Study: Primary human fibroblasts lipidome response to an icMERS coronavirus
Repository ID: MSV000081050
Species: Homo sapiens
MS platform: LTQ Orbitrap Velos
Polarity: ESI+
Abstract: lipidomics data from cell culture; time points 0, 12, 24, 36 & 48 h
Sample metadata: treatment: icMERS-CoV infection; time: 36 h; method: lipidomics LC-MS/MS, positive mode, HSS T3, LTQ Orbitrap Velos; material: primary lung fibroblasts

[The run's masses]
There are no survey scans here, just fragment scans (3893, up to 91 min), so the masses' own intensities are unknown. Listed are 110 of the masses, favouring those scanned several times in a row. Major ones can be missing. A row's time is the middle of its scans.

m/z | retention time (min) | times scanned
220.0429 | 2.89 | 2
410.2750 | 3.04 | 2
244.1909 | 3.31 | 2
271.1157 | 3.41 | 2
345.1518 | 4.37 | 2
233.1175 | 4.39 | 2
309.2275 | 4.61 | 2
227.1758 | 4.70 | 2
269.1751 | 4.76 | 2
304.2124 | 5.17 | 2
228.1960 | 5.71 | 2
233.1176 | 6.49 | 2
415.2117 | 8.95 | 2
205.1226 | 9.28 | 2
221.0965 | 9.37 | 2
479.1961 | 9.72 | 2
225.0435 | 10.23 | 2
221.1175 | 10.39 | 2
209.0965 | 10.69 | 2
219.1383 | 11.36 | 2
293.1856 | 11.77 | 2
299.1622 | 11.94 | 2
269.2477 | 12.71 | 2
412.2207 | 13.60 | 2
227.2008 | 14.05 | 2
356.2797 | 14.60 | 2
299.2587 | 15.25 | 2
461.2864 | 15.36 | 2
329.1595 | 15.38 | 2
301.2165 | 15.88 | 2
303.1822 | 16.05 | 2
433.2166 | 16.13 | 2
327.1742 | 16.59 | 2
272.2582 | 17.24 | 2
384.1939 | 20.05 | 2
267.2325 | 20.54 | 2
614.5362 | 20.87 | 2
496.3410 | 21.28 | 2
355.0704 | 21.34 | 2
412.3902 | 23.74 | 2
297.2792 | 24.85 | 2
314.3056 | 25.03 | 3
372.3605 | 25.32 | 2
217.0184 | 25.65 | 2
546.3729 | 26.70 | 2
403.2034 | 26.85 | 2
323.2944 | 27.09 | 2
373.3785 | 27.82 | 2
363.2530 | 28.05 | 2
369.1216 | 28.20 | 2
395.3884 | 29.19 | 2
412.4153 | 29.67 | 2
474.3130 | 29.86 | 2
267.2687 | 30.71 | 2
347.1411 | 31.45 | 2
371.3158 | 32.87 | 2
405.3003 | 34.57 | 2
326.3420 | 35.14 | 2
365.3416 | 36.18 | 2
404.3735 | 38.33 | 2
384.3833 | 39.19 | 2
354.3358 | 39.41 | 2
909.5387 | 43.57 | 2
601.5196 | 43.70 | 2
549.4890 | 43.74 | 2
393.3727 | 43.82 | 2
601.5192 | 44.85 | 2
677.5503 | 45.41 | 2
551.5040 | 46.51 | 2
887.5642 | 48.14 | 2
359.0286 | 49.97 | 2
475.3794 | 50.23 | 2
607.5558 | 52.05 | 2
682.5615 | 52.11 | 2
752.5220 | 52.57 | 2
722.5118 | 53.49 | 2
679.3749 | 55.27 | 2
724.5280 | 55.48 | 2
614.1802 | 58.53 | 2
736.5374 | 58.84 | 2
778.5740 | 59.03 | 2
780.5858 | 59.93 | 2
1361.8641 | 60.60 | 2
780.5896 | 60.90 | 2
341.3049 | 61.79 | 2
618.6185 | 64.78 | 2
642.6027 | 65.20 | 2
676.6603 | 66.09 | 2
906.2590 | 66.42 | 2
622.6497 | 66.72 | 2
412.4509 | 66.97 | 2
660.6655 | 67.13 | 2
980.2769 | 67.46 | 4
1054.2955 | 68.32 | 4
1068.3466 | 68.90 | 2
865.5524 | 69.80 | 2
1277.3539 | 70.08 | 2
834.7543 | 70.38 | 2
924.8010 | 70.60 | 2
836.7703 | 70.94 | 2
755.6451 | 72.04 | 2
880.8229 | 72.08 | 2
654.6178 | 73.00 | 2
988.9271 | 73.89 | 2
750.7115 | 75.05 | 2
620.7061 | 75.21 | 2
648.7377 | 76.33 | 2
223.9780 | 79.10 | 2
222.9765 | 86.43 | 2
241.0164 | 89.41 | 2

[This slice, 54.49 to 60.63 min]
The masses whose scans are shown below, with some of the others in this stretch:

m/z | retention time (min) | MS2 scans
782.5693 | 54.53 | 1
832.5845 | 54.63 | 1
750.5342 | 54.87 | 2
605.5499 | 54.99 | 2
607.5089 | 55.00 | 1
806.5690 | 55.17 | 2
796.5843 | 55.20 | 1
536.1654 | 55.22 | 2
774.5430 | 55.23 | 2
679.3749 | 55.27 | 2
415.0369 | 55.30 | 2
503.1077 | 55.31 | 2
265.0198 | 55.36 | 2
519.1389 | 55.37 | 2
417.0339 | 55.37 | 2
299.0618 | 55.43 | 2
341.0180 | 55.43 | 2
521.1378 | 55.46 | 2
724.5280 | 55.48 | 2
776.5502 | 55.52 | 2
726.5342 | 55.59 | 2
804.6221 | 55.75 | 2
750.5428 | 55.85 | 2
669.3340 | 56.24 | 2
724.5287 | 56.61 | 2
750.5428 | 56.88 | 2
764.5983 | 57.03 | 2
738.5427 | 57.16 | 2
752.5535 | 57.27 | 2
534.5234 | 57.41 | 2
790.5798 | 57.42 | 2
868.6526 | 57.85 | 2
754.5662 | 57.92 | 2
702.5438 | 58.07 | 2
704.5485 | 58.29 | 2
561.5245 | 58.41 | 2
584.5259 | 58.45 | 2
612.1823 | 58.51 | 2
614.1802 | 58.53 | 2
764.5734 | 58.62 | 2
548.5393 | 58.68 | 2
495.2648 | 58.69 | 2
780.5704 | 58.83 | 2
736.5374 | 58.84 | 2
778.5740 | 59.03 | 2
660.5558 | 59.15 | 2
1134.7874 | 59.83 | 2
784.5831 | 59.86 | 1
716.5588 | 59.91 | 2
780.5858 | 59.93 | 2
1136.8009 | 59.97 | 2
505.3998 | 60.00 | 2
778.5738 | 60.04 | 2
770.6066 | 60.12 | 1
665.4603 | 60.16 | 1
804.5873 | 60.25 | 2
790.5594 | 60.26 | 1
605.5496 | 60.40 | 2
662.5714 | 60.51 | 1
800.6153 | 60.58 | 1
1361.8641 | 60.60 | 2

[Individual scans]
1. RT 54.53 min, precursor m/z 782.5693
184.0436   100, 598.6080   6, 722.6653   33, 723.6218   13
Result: Ion formula probably C44H81NO8P+. Class: Glycerophospholipids.

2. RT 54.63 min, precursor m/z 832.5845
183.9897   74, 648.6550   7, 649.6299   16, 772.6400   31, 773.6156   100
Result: Ion formula probably C48H83NO8P+.

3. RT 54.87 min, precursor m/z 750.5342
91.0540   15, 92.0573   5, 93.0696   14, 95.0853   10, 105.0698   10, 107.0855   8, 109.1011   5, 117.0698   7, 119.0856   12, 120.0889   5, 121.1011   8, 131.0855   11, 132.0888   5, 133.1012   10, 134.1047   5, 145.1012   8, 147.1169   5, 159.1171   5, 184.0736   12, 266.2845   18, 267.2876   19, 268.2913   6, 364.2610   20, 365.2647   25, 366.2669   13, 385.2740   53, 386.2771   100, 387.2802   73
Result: Fragments with one fitting formula: 145.1012 C11H13+, 133.1012 C10H13+, 131.0855 C10H11+, 121.1011 C9H13+, 119.0856 C9H11+, 117.0698 C9H9+, 107.0855 C8H11+, 105.0698 C8H9+, 95.0853 C7H11+, 93.0696 C7H9+, 91.0540 C7H7+.

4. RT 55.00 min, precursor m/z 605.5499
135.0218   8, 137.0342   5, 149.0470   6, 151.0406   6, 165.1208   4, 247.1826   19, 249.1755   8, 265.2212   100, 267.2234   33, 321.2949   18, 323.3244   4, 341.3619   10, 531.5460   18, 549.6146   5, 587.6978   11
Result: Ion formula probably C39H73O4+.

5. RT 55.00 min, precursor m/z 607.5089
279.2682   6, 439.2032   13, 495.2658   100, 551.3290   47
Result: Ion formula probably C41H67O3+. This ion alone may not settle the call. Some main peaks are unassigned, so the spectrum may be mixed.

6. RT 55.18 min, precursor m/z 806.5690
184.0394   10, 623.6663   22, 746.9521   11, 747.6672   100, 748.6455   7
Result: Ion formula probably C46H81NO8P+. Some main peaks are unassigned, so the spectrum may be mixed.

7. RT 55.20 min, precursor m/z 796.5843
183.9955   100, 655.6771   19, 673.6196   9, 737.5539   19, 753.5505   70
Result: Ion formula probably C45H83NO8P+. This scan alone may not settle the call.

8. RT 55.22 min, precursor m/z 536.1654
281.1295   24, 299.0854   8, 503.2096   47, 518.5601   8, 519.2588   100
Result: Reads as siloxane background ion. This scan alone may not settle the call.

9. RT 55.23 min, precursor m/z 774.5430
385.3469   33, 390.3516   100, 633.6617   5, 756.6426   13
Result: The ion is C45H77NO7P+. Class: Glycerophospholipids. This scan alone may not settle the call.
Peak assignments: 385.3469: C27H45O+

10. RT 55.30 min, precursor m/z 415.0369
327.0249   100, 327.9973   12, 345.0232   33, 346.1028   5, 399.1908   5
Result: Reads as inorganic or metal-containing ion. This scan alone may not settle the call.

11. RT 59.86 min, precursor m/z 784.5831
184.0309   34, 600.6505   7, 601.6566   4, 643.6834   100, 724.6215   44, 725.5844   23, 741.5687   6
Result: Ion formula probably C44H83NO8P+. This scan alone may not settle the call. Some main peaks are unassigned, so the spectrum may be mixed.

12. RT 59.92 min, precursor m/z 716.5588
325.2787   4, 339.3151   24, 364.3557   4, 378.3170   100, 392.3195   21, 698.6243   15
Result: Ion C40H79NO7P+, likely [M+H]+ of C40H78NO7P; structure open. Class: Glycerophospholipids. This scan alone may not settle the call.
Peak assignments: 378.3170: C27H40N+ | 364.3557: C24H46NO+

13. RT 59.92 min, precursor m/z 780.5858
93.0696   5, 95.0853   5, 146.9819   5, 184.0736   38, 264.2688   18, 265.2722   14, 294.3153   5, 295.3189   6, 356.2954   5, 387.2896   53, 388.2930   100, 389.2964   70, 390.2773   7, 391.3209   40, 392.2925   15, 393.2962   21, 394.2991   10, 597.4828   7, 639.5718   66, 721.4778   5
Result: Ion formula probably C45H81NO7P+. The selected precursor is its M+2 isotope peak.

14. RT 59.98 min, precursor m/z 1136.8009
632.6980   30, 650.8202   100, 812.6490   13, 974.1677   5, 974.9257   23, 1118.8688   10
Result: Ion formula probably C60H114NO18+. This scan alone may not settle the call.

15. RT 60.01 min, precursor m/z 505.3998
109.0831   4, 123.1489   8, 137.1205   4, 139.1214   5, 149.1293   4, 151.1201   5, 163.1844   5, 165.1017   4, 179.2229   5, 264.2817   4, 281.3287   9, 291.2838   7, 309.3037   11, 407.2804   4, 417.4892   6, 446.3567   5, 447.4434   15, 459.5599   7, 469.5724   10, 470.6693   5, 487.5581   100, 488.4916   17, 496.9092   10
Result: Ion formula probably C30H53N2O4+. This scan alone may not settle the call.

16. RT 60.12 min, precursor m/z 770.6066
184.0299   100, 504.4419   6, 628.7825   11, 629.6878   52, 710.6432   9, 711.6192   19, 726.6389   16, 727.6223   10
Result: Ion formula probably C44H85NO7P+.

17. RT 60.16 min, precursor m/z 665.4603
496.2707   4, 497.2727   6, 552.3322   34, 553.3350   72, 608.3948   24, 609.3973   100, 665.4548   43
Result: Ion formula probably C42H64O4P+. The selected precursor is its M+2 isotope peak.

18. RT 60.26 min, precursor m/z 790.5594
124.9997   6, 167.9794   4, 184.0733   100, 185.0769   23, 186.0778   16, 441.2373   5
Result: Tentatively the lipid PS 36:1 (C42H80NO10P, [M+H]+). This spectrum alone may not be enough to confirm it.
Peak assignments: 184.0733: C5H15NO4P+ | 124.9997: C2H6O4P+

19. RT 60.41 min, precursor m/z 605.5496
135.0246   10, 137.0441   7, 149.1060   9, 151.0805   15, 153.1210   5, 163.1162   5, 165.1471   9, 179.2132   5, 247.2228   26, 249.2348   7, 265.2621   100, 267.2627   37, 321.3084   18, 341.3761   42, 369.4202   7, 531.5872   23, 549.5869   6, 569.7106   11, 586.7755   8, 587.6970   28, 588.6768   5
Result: The ion is C39H73O4+. This scan alone may not settle the call.

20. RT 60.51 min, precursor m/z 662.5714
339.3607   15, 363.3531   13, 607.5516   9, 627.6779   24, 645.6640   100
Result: The ion is C41H76NO5+. This scan alone may not settle the call. Some main peaks are unassigned, so the spectrum may be mixed.

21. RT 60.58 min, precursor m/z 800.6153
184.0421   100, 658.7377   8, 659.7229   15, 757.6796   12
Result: Ion formula probably C45H87NO8P+.

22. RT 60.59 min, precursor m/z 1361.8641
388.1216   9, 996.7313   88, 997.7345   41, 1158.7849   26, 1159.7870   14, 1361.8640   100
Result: Ion C68H126N2NaO23+, likely [M+Na]+ of C68H126N2O23; structure open.
Chance of each structure for C68H126N2O23 [M+Na]+: Gb4Cer d18:1/24:0, CCCCCCCCCCCCCC=CC(O)C(COC1OC(CO)C(OC2OC(CO)C(OC3OC(CO)C(O)C(OC4OC(CO)C(O)C(O)C4NC(C)=O)C3O)C(O)C2O)C(O)C1O)NC(=O)CCCCCCCCCCCCCCCCCCCCCCC: 0.12 | none of these: 0.88
Peak assignments: 1361.8640: C68H126N2NaO23+ (precursor) | 1158.7849: C60H113NNaO18+

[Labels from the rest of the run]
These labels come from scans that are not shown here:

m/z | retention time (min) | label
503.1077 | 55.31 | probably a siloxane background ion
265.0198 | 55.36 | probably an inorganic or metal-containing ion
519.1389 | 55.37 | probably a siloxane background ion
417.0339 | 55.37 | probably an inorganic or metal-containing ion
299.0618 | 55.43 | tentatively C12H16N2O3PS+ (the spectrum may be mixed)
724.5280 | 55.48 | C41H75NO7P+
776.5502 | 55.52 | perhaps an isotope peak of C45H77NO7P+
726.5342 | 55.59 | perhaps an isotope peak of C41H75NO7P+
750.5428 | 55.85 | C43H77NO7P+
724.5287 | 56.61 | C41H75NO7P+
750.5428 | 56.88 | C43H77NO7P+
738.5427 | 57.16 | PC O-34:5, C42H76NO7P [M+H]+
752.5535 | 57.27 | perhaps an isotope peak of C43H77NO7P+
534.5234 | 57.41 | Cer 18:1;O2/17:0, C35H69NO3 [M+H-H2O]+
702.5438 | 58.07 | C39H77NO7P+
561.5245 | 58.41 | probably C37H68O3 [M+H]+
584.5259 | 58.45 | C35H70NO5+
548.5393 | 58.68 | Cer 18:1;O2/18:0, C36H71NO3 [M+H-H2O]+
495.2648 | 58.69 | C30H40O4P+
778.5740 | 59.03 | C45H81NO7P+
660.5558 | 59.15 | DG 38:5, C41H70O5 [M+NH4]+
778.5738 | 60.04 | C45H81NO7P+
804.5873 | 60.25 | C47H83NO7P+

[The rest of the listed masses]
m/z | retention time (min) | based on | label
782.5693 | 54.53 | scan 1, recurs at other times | tentatively C44H81NO8P+ (perhaps background, or a peak's tail)
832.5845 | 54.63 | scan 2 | tentatively C48H83NO8P+
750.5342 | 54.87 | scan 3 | unknown
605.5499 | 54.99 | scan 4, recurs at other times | tentatively C39H73O4+ (perhaps background, or a peak's tail)
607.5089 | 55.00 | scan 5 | tentatively C41H67O3+ (the spectrum may be mixed)
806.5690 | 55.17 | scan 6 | tentatively C46H81NO8P+ (the spectrum may be mixed)
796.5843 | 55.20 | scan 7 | tentatively C45H83NO8P+
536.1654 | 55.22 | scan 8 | probably a siloxane background ion
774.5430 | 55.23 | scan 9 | probably C45H77NO7P+
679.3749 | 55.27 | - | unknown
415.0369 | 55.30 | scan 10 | probably an inorganic or metal-containing ion
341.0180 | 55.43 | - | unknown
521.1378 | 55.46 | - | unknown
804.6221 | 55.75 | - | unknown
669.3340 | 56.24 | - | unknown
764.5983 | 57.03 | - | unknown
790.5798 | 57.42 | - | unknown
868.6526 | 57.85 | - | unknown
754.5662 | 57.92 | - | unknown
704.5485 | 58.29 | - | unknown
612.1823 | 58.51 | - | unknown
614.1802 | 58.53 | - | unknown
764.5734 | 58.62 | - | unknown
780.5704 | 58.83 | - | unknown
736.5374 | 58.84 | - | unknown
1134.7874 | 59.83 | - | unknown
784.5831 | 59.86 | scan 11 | tentatively C44H83NO8P+ (the spectrum may be mixed)
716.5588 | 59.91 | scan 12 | probably C40H78NO7P [M+H]+
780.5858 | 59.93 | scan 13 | perhaps an isotope peak of C45H81NO7P+
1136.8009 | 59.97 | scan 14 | tentatively C60H114NO18+
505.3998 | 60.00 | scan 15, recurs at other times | tentatively C30H53N2O4+ (perhaps background, or a peak's tail)
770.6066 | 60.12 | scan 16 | tentatively C44H85NO7P+
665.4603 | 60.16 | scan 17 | perhaps an isotope peak of C42H64O4P+
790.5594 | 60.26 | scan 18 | tentatively PS 36:1, C42H80NO10P [M+H]+
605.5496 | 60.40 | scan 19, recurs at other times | probably C39H73O4+ (perhaps background, or a peak's tail)
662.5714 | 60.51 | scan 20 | probably C41H76NO5+ (the spectrum may be mixed)
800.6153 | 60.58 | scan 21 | tentatively C45H87NO8P+
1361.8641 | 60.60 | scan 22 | probably C68H126N2O23 [M+Na]+